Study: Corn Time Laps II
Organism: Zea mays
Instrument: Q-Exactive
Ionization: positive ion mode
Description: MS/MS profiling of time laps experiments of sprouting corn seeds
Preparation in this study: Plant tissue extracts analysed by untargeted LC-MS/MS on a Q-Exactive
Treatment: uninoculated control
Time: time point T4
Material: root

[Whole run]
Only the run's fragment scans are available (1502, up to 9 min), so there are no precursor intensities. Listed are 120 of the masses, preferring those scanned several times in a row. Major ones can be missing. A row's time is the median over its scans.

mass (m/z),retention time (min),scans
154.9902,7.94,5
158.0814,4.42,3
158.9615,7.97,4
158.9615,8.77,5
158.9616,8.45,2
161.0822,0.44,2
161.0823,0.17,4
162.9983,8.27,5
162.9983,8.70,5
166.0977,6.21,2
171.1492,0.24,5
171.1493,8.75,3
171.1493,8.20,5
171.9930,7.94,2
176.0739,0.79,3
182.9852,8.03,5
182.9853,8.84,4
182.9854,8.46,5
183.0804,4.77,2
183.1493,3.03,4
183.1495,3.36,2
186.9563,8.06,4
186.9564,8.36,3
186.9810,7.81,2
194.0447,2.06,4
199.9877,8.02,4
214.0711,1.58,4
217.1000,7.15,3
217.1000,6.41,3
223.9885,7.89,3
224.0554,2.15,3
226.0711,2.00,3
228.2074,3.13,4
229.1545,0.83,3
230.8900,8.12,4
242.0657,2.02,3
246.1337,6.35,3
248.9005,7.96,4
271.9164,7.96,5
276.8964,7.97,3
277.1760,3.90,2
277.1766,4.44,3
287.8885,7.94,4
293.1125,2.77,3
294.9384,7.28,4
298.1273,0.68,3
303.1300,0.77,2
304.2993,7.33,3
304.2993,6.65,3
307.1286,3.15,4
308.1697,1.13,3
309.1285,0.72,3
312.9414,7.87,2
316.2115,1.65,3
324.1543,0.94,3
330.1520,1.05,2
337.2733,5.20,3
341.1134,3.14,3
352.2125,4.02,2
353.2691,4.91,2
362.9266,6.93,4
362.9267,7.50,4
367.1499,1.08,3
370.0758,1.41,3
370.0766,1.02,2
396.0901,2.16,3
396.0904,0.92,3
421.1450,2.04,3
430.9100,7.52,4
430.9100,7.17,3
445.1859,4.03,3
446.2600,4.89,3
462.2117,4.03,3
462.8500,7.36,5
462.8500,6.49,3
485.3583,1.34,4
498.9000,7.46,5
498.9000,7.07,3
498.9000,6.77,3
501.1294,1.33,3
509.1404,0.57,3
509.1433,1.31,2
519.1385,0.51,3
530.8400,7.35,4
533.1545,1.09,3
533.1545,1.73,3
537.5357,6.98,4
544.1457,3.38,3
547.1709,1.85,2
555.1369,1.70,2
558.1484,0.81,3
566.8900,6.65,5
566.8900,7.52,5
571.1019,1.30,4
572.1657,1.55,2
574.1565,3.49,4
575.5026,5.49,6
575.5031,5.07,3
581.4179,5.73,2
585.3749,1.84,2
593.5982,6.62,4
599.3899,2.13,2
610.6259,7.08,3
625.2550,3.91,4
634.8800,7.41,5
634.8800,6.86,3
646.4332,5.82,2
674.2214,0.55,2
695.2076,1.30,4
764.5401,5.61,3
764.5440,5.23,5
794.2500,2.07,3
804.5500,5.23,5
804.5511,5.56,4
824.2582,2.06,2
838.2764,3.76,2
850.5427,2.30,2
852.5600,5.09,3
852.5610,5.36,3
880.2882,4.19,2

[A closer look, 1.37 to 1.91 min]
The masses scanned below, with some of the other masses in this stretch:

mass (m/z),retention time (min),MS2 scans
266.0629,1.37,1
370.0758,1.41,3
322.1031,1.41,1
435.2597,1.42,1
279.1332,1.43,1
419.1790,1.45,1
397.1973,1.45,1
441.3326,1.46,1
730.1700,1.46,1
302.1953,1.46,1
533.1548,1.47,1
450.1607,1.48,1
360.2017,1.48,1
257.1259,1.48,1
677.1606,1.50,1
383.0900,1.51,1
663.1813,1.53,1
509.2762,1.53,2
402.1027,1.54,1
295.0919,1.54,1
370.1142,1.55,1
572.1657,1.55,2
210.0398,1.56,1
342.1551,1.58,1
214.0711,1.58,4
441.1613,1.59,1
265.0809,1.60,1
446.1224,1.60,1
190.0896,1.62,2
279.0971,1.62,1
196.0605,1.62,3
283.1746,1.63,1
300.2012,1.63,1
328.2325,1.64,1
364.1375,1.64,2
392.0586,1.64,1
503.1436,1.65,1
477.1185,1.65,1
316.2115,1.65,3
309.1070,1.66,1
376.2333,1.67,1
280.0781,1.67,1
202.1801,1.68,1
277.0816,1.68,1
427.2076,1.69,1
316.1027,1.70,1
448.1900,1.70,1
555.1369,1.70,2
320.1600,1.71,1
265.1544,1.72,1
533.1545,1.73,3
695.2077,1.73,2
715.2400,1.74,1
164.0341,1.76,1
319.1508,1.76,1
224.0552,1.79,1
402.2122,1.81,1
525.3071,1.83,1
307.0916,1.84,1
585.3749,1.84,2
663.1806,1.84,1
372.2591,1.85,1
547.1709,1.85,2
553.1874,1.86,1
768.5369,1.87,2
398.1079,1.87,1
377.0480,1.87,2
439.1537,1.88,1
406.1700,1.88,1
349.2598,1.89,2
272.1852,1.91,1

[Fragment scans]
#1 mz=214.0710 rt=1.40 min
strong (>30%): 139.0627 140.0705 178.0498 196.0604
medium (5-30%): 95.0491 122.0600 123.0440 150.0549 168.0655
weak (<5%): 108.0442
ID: Likely formula C9H11NO5 ([M+H]+, ion C9H12NO5+).
Assigned peaks:
95.0491 = C6H7O+
108.0442 = C6H6NO+
122.0600 = C7H8NO+ (C2H4O4 lost)
123.0440 = C7H7O2+ (C2H5NO3 lost)
139.0627 = C7H9NO2+•
140.0705 = C7H10NO2+ (C2H2O3 lost)
150.0549 = C8H8NO2+ (CH2O2 + H2O lost)
168.0655 = C8H10NO3+ (CH2O2 lost)
178.0498 = C9H8NO3+ (2 H2O lost)
196.0604 = C9H10NO4+ (H2O lost)

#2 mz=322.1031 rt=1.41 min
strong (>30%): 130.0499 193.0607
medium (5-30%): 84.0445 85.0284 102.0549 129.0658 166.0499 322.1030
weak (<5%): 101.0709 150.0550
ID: The ion is C14H16N3O6+. Class: Carboxylic acids and derivatives.
Assigned peaks:
84.0445 = C4H6NO+
85.0284 = C4H5O2+
101.0709 = C4H9N2O+
102.0549 = C4H8NO2+
129.0658 = C5H9N2O2+
130.0499 = C5H8NO3+
166.0499 = C8H8NO3+
193.0607 = C9H9N2O3+
322.1030 = C14H16N3O6+ (precursor)

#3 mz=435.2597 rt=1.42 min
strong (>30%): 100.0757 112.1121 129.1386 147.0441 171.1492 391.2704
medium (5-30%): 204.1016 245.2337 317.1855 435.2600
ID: Likely formula C22H34N4O5 ([M+H]+, ion C22H35N4O5+). Class: Cinnamic acids and derivatives.
Assigned peaks:
100.0757 = C5H10NO+
112.1121 = C7H14N+
129.1386 = C7H17N2+
147.0441 = C9H7O2+
171.1492 = C9H19N2O+
204.1016 = C12H14NO2+
245.2337 = C12H29N4O+
317.1855 = C18H25N2O3+
391.2704 = C21H35N4O3+ (CO2 lost)
435.2600 = C22H35N4O5+ (precursor)
Ranked candidates for C22H34N4O5 [M+H]+:
NCCCN(CCCCNCCCNC(=O)CC(=O)O)C(=O)C=Cc1ccc(O)cc1 (in silico): 9%
O=C(O)CC(=O)NCCCNCCCCNCCCNC(=O)C=Cc1ccc(O)cc1 (in silico): 5%
not listed: 86%

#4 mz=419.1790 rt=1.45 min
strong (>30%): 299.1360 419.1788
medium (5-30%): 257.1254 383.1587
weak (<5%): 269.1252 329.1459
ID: Likely formula C19H28N2O7 ([M+Na]+, ion C19H28N2NaO7+). Class: Cinnamic acids and derivatives. Another ion of the same compound would help confirm this.
Assigned peaks:
257.1254 = C13H18N2NaO2+
299.1360 = C15H20N2NaO3+
419.1788 = C19H28N2NaO7+ (precursor)

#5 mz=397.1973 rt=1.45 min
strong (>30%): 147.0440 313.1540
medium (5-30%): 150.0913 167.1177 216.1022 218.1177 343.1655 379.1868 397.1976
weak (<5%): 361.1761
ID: Elutes with scan 4, and together they fit one molecule, C19H28N2O7, as [M+Na]+ there and [M+H]+ here. So this ion is probably C19H29N2O7+.
Assigned peaks:
147.0440 = C9H7O2+
150.0913 = C9H12NO+
167.1177 = C9H15N2O+
216.1022 = C13H14NO2+
218.1177 = C13H16NO2+
313.1540 = C18H21N2O3+
343.1655 = C19H23N2O4+ (3 H2O lost)
361.1761 = C19H25N2O5+ (2 H2O lost)
379.1868 = C19H27N2O6+ (H2O lost)
397.1976 = C19H29N2O7+ (precursor)
Ranked candidates for C19H28N2O7 [M+H]+:
O=C(C=Cc1ccc(O)cc1)NCCCCNCC(=O)C(O)C(O)C(O)CO (in silico): 22%
not listed: 78%

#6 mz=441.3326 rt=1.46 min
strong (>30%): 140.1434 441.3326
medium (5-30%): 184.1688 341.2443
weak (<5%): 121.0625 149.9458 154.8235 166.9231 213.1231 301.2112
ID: Tentative composition C24H45N2O5+. This scan alone may not settle the call.
Assigned peaks:
140.1434 = C9H18N+
184.1688 = C11H22NO+
213.1231 = C10H17N2O3+
301.2112 = C15H29N2O4+
341.2443 = C18H33N2O4+
441.3326 = C24H45N2O5+ (precursor)

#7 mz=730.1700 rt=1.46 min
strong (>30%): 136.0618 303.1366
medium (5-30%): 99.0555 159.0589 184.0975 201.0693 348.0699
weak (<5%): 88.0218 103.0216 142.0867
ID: Likely 3'-dephospho-acetyl-coenzyme A, CC(=O)SCCNC(=O)CCNC(=O)C(O)C(C)(C)COP(=O)(O)OP(=O)(O)OCC1OC(n2cnc3c(N)ncnc32)C(O)C1O (C23H37N7O14P2S, [M+H]+). Class: Fatty Acyls.
Assigned peaks:
99.0555 = C4H7N2O+
136.0618 = C5H6N5+ protonated adenine
159.0589 = C6H11N2OS+
Ranked candidates for C23H37N7O14P2S [M+H]+:
3'-dephospho-acetyl-coenzyme A, CC(=O)SCCNC(=O)CCNC(=O)C(O)C(C)(C)COP(=O)(O)OP(=O)(O)OCC1OC(n2cnc3c(N)ncnc32)C(O)C1O: 71%
not listed: 29%

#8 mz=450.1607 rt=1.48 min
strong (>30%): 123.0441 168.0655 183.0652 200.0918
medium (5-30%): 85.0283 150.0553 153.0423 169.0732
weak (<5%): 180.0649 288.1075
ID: Tentative composition C18H28NO12+.
Assigned peaks:
85.0283 = C4H5O2+
123.0441 = C7H7O2+
150.0553 = C8H8NO2+
153.0423 = C7H7NO3+•
168.0655 = C8H10NO3+
169.0732 = C8H11NO3+•
180.0649 = C9H10NO3+
183.0652 = C9H11O4+
200.0918 = C9H14NO4+

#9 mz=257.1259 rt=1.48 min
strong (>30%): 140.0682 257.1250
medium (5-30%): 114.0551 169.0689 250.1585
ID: Likely Coumaroyl putrescin, NCCCCNC(=O)C=Cc1ccc(O)cc1 (C13H18N2O2, [M+Na]+). Class: Cinnamic acids and derivatives. Another ion of the same compound would help confirm this.
Assigned peaks:
114.0551 = C5H8NO2+
140.0682 = C5H11NNaO2+
257.1250 = C13H18N2NaO2+ (precursor)

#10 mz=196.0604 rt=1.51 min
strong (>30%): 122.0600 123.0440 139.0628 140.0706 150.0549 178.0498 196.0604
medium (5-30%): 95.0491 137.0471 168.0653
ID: The ion is C9H10NO4+.
Assigned peaks:
95.0491 = C6H7O+
122.0600 = C7H8NO+ (C2H2O3 lost)
123.0440 = C7H7O2+ (C2H3NO2 lost)
137.0471 = C7H7NO2+•
139.0628 = C7H9NO2+•
140.0706 = C7H10NO2+ (C2O2 lost)
150.0549 = C8H8NO2+ (CH2O2 lost)
168.0653 = C8H10NO3+ (CO lost)
178.0498 = C9H8NO3+ (H2O lost)
196.0604 = C9H10NO4+ (precursor)

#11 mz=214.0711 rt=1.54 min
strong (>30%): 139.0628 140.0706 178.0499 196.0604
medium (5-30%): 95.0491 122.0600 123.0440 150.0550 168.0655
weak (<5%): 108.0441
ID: Likely formula C9H11NO5 ([M+H]+, ion C9H12NO5+).
Assigned peaks:
95.0491 = C6H7O+
108.0441 = C6H6NO+
122.0600 = C7H8NO+ (C2H4O4 lost)
123.0440 = C7H7O2+ (C2H5NO3 lost)
139.0628 = C7H9NO2+•
140.0706 = C7H10NO2+ (C2H2O3 lost)
150.0550 = C8H8NO2+ (CH2O2 + H2O lost)
168.0655 = C8H10NO3+ (CH2O2 lost)
178.0499 = C9H8NO3+ (2 H2O lost)
196.0604 = C9H10NO4+ (H2O lost)

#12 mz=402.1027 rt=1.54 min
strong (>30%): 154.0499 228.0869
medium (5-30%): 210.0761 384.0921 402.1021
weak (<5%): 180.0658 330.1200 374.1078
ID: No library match. Formula candidates: C16H20NO11+ 0.90. If C16H20NO11+: assigned product ions: 384.0921 C16H18NO10+, 228.0869 C10H14NO5+, 210.0761 C10H12NO4+, 154.0499 C7H8NO3+. Neutral losses: H2O to 384.0921.

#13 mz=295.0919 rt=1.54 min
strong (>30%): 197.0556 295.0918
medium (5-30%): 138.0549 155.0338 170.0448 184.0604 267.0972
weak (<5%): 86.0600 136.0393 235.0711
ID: The ion is C13H15N2O6+.
Assigned peaks:
86.0600 = C4H8NO+
136.0393 = C7H6NO2+
138.0549 = C7H8NO2+
155.0338 = C7H7O4+
170.0448 = C7H8NO4+
184.0604 = C8H10NO4+
197.0556 = C8H9N2O4+ (C5H6O2 lost)
235.0711 = C11H11N2O4+ (C2H4O2 lost)
267.0972 = C12H15N2O5+ (CO lost)
295.0918 = C13H15N2O6+ (precursor)

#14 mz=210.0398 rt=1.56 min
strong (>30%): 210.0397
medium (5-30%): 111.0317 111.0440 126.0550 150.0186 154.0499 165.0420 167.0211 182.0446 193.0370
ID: The ion is C9H8NO5+.
Assigned peaks:
111.0317 = C5H5NO2+•
111.0440 = C6H7O2+ (C3HNO3 lost)
126.0550 = C6H8NO2+ (C3O3 lost)
150.0186 = C7H4NO3+ (C2H4O2 lost)
154.0499 = C7H8NO3+ (C2O2 lost)
165.0420 = C8H7NO3+•
167.0211 = C7H5NO4+•
182.0446 = C8H8NO4+ (CO lost)
193.0370 = C9H7NO4+•
210.0397 = C9H8NO5+ (precursor)

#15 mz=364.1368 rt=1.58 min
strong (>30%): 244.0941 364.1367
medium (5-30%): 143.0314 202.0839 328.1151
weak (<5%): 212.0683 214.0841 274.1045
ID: Likely formula C16H23NO7 ([M+Na]+, ion C16H23NNaO7+).
Assigned peaks:
143.0314 = C4H8NaO4+
202.0839 = C10H13NNaO2+
212.0683 = C11H11NNaO2+
244.0941 = C12H15NNaO3+
274.1045 = C13H17NNaO4+ (C3H6O3 lost)
364.1367 = C16H23NNaO7+ (precursor)

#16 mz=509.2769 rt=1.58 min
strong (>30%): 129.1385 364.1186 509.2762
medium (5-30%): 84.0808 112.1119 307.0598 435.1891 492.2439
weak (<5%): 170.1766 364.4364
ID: Likely formula C28H36N4O5 ([M+H]+, ion C28H37N4O5+).
Assigned peaks:
84.0808 = C5H10N+
112.1119 = C7H14N+
129.1385 = C7H17N2+
307.0598 = C18H11O5+
364.1186 = C21H18NO5+
435.1891 = C25H27N2O5+ (C3H10N2 lost)
509.2762 = C28H37N4O5+ (precursor)

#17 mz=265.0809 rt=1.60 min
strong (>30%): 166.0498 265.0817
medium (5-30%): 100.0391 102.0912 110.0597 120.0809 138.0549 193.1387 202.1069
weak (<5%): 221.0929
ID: Likely formula C12H12N2O5 ([M+H]+, ion C12H13N2O5+).
Assigned peaks:
100.0391 = C4H6NO2+
110.0597 = C6H8NO+
120.0809 = C8H10N+
138.0549 = C7H8NO2+
166.0498 = C8H8NO3+ (C4H5NO2 lost)
221.0929 = C11H13N2O3+ (CO2 lost)
265.0817 = C12H13N2O5+ (precursor)

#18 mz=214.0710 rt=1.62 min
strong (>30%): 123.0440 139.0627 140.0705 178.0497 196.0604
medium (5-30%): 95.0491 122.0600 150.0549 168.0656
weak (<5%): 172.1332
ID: Likely formula C9H11NO5 ([M+H]+, ion C9H12NO5+).
Assigned peaks:
95.0491 = C6H7O+
122.0600 = C7H8NO+ (C2H4O4 lost)
123.0440 = C7H7O2+ (C2H5NO3 lost)
139.0627 = C7H9NO2+•
140.0705 = C7H10NO2+ (C2H2O3 lost)
150.0549 = C8H8NO2+ (CH2O2 + H2O lost)
168.0656 = C8H10NO3+ (CH2O2 lost)
178.0497 = C9H8NO3+ (2 H2O lost)
196.0604 = C9H10NO4+ (H2O lost)

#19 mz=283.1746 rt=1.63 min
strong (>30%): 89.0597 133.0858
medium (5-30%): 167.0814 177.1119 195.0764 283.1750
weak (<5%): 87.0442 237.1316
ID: [M+H]+, C12H26O7, OCCOCCOCCOCCOCCOCCO, Hexaethylene glycol [level 2]. Class: Organic oxygen compounds / Organooxygen compounds.
Assigned peaks:
87.0442 = C4H7O2+
89.0597 = C4H9O2+
133.0858 = C6H13O3+
177.1119 = C8H17O4+
283.1750 = C12H27O7+ (precursor)

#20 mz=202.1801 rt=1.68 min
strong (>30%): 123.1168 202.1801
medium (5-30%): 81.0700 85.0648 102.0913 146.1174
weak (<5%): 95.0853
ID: Tentative: 4-Hydroxy-1-(2-hydroxyethyl)-2,2,6,6-tetramethylpiperidine (C11H23NO2, [M+H]+), CC1(C)CC(O)CC(C)(C)N1CCO, or a close isomer.
Assigned peaks:
81.0700 = C6H9+
85.0648 = C5H9O+
102.0913 = C5H12NO+
123.1168 = C9H15+
146.1174 = C7H16NO2+ (C4H8 lost)
202.1801 = C11H24NO2+ (precursor)

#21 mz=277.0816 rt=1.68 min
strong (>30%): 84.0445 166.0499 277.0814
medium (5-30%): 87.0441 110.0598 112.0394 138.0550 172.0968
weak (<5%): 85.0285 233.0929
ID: Tentative composition C13H13N2O5+. Another ion of the same compound would help confirm this.
Assigned peaks:
84.0445 = C4H6NO+
85.0285 = C4H5O2+
87.0441 = C4H7O2+
110.0598 = C6H8NO+
112.0394 = C5H6NO2+
138.0550 = C7H8NO2+
166.0499 = C8H8NO3+
233.0929 = C12H13N2O3+ (CO2 lost)
277.0814 = C13H13N2O5+ (precursor)

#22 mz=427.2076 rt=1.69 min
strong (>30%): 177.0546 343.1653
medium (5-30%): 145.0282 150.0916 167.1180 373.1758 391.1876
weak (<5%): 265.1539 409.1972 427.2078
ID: Likely formula C20H30N2O8 ([M+H]+, ion C20H31N2O8+).
Assigned peaks:
145.0282 = C9H5O2+
150.0916 = C9H12NO+
167.1180 = C9H15N2O+
177.0546 = C10H9O3+
343.1653 = C19H23N2O4+
373.1758 = C20H25N2O5+ (3 H2O lost)
391.1876 = C20H27N2O6+ (2 H2O lost)
409.1972 = C20H29N2O7+ (H2O lost)
427.2078 = C20H31N2O8+ (precursor)
Ranked candidates for C20H30N2O8 [M+H]+:
COc1cc(C=CC(=O)NCCCCNCC(=O)C(O)C(O)C(O)CO)ccc1O (in silico): 22%
not listed: 78%

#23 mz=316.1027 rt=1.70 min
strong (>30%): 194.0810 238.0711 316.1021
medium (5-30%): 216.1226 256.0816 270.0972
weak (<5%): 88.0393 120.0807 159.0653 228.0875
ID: Tentative composition C13H18NO8+.
Assigned peaks:
88.0393 = C3H6NO2+
120.0807 = C8H10N+
194.0810 = C10H12NO3+
216.1226 = C10H18NO4+ (C3O4 lost)
238.0711 = C11H12NO5+ (C2H6O3 lost)
256.0816 = C11H14NO6+ (C2H4O2 lost)
270.0972 = C12H16NO6+ (CH2O2 lost)
316.1021 = C13H18NO8+ (precursor)

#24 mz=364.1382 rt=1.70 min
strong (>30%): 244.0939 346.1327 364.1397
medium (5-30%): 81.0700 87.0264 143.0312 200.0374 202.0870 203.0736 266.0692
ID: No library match. No formula scored well. Neutral losses: C6H10O5 to 202.0870. Fragments with one fitting formula: 81.0700 C6H9+.

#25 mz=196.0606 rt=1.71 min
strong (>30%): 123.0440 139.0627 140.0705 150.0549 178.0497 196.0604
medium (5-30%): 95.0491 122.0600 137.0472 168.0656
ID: The ion is C9H10NO4+.
Assigned peaks:
95.0491 = C6H7O+
122.0600 = C7H8NO+ (C2H2O3 lost)
123.0440 = C7H7O2+ (C2H3NO2 lost)
137.0472 = C7H7NO2+•
139.0627 = C7H9NO2+•
140.0705 = C7H10NO2+ (C2O2 lost)
150.0549 = C8H8NO2+ (CH2O2 lost)
168.0656 = C8H10NO3+ (CO lost)
178.0497 = C9H8NO3+ (H2O lost)
196.0604 = C9H10NO4+ (precursor)

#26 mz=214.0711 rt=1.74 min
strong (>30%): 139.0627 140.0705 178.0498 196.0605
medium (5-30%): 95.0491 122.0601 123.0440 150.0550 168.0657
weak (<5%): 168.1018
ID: Likely formula C9H11NO5 ([M+H]+, ion C9H12NO5+).
Assigned peaks:
95.0491 = C6H7O+
122.0601 = C7H8NO+ (C2H4O4 lost)
123.0440 = C7H7O2+ (C2H5NO3 lost)
139.0627 = C7H9NO2+•
140.0705 = C7H10NO2+ (C2H2O3 lost)
150.0550 = C8H8NO2+ (CH2O2 + H2O lost)
168.0657 = C8H10NO3+ (CH2O2 lost)
178.0498 = C9H8NO3+ (2 H2O lost)
196.0605 = C9H10NO4+ (H2O lost)

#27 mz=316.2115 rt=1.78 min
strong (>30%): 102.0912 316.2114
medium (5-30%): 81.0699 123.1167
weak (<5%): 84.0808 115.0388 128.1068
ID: Likely formula C16H29NO5 ([M+H]+, ion C16H30NO5+). Class: Fatty Acyls.
Assigned peaks:
81.0699 = C6H9+
84.0808 = C5H10N+
102.0912 = C5H12NO+
115.0388 = C5H7O3+
123.1167 = C9H15+
316.2114 = C16H30NO5+ (precursor)
Ranked candidates for C16H29NO5 [M+H]+:
COC(=O)CCC(=O)OCCN1C(C)(C)CC(O)CC1(C)C: 11%
CC1(C)CC(OC(=O)CCCC(=O)O)CC(C)(C)N1CCO (in silico): 3%
COC(=O)CCC(=O)OC1CC(C)(C)N(CCO)C(C)(C)C1 (in silico): 3%
not listed: 83%

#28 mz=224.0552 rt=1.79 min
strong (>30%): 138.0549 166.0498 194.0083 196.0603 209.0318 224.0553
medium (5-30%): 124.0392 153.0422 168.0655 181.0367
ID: Tentative composition C10H10NO5+.
Assigned peaks:
124.0392 = C6H6NO2+
138.0549 = C7H8NO2+ (C3H2O3 lost)
153.0422 = C7H7NO3+•
166.0498 = C8H8NO3+ (C2H2O2 lost)
168.0655 = C8H10NO3+ (C2O2 lost)
181.0367 = C8H7NO4+•
196.0603 = C9H10NO4+ (CO lost)
209.0318 = C9H7NO5+•
224.0553 = C10H10NO5+ (precursor)

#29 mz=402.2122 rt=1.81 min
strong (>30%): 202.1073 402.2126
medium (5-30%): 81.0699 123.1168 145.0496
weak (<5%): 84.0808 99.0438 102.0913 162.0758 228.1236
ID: Likely formula C19H31NO8 ([M+H]+, ion C19H32NO8+). Class: Carboxylic acids and derivatives.
Assigned peaks:
81.0699 = C6H9+
102.0913 = C5H12NO+
123.1168 = C9H15+
145.0496 = C6H9O4+
202.1073 = C9H16NO4+
228.1236 = C11H18NO4+
402.2126 = C19H32NO8+ (precursor)
Ranked candidates for C19H31NO8 [M+H]+:
CC1(C)CC(OC(=O)CCC(=O)O)CC(C)(C)N1CCOC(=O)CCC(=O)O (in silico): 22%
not listed: 78%

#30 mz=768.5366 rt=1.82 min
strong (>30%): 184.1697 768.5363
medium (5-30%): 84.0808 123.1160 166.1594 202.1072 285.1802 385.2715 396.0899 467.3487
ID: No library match. No formula scored well. Fragments with one fitting formula: 166.1594 C11H20N+, 123.1160 C9H15+, 84.0808 C5H10N+. Often a marker: 84.0808 (lysine or pipecolate immonium); isomers are possible.

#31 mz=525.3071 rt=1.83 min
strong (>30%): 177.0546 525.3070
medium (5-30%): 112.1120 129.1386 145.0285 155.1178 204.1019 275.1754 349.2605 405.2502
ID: Likely formula C29H40N4O5 ([M+H]+, ion C29H41N4O5+).
Assigned peaks:
112.1120 = C7H14N+
129.1386 = C7H17N2+
145.0285 = C9H5O2+
155.1178 = C8H15N2O+
177.0546 = C10H9O3+
204.1019 = C12H14NO2+
275.1754 = C16H23N2O2+
349.2605 = C19H33N4O2+
405.2502 = C21H33N4O4+
525.3070 = C29H41N4O5+ (precursor)
Ranked candidates for C29H40N4O5 [M+H]+:
COc1cc(C=CC(=O)N(CCCNCCCCNCCCN)C(=O)C=Cc2ccc(O)cc2)ccc1O: 16%
COc1cc(C=CC(=O)N2CCCCNCCCNC(c3ccc(O)cc3)CC(=O)NCCC2)ccc1O (in silico): 9%
not listed: 75%

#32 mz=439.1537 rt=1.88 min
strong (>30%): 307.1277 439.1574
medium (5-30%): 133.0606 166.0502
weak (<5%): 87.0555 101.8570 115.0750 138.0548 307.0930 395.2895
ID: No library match. Formula candidates: C16H27N2O12+ 0.21; C20H27N2O7S+ 0.15. Fragments with one fitting formula: 87.0555 C3H7N2O+.

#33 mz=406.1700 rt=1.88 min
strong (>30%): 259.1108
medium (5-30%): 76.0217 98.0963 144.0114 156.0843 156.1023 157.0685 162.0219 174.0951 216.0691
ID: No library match. Formula candidates: C21H28NO5S+ 0.12. Fragments with one fitting formula: 156.1023 C8H14NO2+, 98.0963 C6H12N+.

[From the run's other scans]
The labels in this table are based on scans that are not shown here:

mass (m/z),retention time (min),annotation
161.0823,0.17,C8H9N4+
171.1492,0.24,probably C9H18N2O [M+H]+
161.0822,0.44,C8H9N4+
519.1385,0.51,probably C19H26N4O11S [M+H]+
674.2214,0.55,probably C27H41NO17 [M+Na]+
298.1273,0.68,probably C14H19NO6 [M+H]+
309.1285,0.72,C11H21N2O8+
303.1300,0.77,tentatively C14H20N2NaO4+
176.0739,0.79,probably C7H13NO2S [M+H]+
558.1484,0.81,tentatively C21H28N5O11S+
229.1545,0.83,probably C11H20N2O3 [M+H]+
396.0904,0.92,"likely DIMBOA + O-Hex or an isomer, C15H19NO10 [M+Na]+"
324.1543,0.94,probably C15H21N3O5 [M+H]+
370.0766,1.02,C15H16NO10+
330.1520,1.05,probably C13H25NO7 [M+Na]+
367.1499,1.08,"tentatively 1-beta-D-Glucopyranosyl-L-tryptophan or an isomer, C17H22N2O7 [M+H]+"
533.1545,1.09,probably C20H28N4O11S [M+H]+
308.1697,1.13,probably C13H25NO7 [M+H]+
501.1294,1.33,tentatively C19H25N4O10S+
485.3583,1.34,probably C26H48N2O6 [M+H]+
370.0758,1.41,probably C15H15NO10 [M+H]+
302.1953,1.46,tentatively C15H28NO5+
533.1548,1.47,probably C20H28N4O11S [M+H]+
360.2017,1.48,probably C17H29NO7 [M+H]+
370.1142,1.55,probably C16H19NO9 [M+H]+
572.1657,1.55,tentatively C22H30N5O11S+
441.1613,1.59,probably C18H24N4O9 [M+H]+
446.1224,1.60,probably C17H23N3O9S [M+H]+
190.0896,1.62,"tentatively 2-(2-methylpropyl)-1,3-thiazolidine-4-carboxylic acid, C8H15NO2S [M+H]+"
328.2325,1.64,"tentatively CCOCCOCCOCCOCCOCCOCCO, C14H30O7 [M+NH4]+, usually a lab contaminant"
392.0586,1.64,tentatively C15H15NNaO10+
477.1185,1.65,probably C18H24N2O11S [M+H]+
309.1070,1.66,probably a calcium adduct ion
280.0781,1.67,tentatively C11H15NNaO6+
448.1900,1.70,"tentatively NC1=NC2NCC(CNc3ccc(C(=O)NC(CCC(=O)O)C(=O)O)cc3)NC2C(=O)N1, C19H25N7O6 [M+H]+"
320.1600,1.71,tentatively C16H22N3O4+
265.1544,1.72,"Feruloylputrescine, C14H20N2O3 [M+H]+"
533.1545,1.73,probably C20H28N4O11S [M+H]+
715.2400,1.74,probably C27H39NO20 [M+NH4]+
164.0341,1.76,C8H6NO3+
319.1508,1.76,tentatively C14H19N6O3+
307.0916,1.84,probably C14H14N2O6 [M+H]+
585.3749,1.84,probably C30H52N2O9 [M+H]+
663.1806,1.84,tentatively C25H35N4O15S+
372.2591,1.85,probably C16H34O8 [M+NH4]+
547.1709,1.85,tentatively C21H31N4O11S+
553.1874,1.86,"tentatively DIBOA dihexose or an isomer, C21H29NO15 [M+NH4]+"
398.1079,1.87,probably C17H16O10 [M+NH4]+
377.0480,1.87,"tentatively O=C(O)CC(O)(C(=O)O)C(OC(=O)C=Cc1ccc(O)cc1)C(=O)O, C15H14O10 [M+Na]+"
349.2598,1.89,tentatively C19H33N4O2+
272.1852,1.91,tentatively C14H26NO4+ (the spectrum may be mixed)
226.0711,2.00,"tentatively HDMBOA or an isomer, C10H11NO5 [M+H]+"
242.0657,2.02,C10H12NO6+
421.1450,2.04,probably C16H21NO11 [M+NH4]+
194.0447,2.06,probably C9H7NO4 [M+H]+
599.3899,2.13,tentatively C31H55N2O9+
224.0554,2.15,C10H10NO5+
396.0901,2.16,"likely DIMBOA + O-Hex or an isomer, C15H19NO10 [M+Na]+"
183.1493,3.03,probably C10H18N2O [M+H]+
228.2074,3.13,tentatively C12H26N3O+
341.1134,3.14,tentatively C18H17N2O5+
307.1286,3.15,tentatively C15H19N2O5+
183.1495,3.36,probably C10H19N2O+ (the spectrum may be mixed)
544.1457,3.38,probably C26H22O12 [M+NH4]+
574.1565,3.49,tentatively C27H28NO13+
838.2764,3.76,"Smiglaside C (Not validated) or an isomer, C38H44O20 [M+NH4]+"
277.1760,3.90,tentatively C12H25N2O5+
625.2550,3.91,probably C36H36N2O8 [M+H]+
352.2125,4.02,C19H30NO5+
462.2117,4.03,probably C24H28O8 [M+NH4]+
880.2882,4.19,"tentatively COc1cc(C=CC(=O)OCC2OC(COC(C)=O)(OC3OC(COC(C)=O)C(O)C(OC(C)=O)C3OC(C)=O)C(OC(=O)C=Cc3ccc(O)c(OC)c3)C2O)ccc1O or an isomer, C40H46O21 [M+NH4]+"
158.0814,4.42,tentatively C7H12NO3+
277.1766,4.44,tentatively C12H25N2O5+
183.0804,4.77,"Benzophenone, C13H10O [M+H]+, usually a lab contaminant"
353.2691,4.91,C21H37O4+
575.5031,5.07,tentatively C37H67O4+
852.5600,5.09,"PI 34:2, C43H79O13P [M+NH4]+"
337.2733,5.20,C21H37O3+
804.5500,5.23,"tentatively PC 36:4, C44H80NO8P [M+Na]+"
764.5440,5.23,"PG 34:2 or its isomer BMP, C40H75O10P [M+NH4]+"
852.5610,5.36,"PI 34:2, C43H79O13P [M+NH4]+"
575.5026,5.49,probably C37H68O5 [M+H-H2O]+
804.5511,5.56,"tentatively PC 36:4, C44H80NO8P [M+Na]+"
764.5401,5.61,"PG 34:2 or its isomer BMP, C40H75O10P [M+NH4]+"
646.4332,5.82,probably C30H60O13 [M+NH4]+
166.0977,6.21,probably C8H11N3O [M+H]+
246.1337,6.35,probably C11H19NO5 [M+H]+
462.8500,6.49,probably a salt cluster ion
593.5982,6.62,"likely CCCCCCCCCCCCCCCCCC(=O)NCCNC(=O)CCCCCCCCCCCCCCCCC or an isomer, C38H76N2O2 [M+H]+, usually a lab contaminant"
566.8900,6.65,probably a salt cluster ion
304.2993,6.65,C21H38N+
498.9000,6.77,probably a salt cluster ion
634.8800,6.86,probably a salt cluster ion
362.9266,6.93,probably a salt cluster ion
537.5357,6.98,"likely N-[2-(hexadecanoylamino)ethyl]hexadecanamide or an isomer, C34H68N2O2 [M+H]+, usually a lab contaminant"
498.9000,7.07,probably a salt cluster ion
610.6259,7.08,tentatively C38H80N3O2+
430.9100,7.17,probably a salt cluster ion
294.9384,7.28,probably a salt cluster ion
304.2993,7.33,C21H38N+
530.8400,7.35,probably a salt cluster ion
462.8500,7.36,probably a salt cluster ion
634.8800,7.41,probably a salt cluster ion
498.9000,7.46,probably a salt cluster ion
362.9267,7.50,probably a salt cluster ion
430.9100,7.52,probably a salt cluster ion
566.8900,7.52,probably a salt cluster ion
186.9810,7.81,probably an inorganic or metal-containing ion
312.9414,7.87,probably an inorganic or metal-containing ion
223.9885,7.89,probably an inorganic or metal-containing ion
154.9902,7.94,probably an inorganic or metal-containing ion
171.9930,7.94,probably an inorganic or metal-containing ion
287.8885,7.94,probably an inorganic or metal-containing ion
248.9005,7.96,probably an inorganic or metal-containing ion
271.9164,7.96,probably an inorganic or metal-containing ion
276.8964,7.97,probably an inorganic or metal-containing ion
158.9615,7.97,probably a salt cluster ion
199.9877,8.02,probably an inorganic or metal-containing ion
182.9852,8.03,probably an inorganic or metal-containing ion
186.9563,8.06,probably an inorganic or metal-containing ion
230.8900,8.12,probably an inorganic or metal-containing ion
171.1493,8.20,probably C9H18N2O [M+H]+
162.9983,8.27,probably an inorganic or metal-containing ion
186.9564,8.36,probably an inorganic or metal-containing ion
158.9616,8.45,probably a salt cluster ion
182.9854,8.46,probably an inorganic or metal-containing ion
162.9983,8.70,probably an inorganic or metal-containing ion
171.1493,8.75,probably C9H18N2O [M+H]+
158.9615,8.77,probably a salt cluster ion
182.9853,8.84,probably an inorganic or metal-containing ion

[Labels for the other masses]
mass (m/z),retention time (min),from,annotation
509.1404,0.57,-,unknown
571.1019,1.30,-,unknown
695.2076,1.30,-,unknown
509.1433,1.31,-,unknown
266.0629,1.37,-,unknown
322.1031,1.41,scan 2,C14H16N3O6+
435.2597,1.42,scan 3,probably C22H34N4O5 [M+H]+
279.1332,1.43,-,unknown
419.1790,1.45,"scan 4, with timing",probably [M+Na]+ of the molecule that gives 397.1973 (C19H28N2O7)
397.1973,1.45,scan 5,probably C19H28N2O7 [M+H]+
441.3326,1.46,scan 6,tentatively C24H45N2O5+
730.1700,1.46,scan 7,"likely 3'-dephospho-acetyl-coenzyme A, C23H37N7O14P2S [M+H]+"
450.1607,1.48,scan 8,tentatively C18H28NO12+
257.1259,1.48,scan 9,"likely Coumaroyl putrescin, C13H18N2O2 [M+Na]+"
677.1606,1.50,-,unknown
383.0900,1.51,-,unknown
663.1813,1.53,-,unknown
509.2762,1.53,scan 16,probably C28H36N4O5 [M+H]+
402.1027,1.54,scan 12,unknown
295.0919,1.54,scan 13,C13H15N2O6+
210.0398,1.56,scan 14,C9H8NO5+
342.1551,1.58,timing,probably [M+H]+ of the molecule that gives 364.1375 (C16H23NO7)
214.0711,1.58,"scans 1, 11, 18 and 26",probably C9H11NO5 [M+H]+
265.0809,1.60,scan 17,probably C12H12N2O5 [M+H]+
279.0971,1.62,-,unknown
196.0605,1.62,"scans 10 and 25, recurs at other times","C9H10NO4+ (perhaps background, or a peak's tail)"
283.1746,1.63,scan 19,"putatively Hexaethylene glycol, C12H26O7 [M+H]+, usually a lab contaminant"
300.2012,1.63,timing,"probably [M+NH4]+ of the molecule that gives 283.1746 (putatively Hexaethylene glycol), usually a lab contaminant"
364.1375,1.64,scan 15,probably C16H23NO7 [M+Na]+
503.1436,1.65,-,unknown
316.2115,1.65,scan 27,probably C16H29NO5 [M+H]+
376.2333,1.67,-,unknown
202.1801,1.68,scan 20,"tentatively 4-Hydroxy-1-(2-hydroxyethyl)-2,2,6,6-tetramethylpiperidine or an isomer, C11H23NO2 [M+H]+, usually a lab contaminant"
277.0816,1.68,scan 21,tentatively C13H13N2O5+
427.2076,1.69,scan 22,probably C20H30N2O8 [M+H]+
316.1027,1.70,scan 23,tentatively C13H18NO8+
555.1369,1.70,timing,probably [M+Na]+ of the molecule that gives 533.1545 (C20H28N4O11S)
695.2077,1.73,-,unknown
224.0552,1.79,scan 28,tentatively C10H10NO5+
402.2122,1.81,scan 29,probably C19H31NO8 [M+H]+
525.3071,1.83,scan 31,probably C29H40N4O5 [M+H]+
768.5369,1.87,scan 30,unknown
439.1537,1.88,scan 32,unknown
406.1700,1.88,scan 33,unknown
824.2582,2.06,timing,probably [2M+NH4]+ of the molecule that gives 421.1450 (C16H21NO11)
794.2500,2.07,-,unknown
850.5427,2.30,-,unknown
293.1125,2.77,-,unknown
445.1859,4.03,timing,probably [M+H]+ of the molecule that gives 462.2117 (C24H28O8)
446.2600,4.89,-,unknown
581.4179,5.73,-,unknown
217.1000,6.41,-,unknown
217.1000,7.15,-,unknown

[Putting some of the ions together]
- At 1.45 min, 2 masses probably come from one molecule, C19H28N2O7: 397.1973 [M+H]+ and 419.1790 [M+Na]+.
- At 1.63 min, 2 masses probably come from one molecule, putatively Hexaethylene glycol (C12H26O7), usually a lab contaminant: 283.1746 [M+H]+ and 300.2012 [M+NH4]+.
- At 1.64 min, 2 masses probably come from one molecule, C16H23NO7: 364.1375 [M+Na]+ and 342.1551 [M+H]+.
- At 1.73 min, 2 masses probably come from one molecule, C20H28N4O11S: 533.1545 [M+H]+ and 555.1369 [M+Na]+.
- At 2.04 min, 2 masses probably come from one molecule, C16H21NO11: 421.1450 [M+NH4]+ and 824.2582 [2M+NH4]+.
- At 4.03 min, 2 masses probably come from one molecule, C24H28O8: 462.2117 [M+NH4]+ and 445.1859 [M+H]+.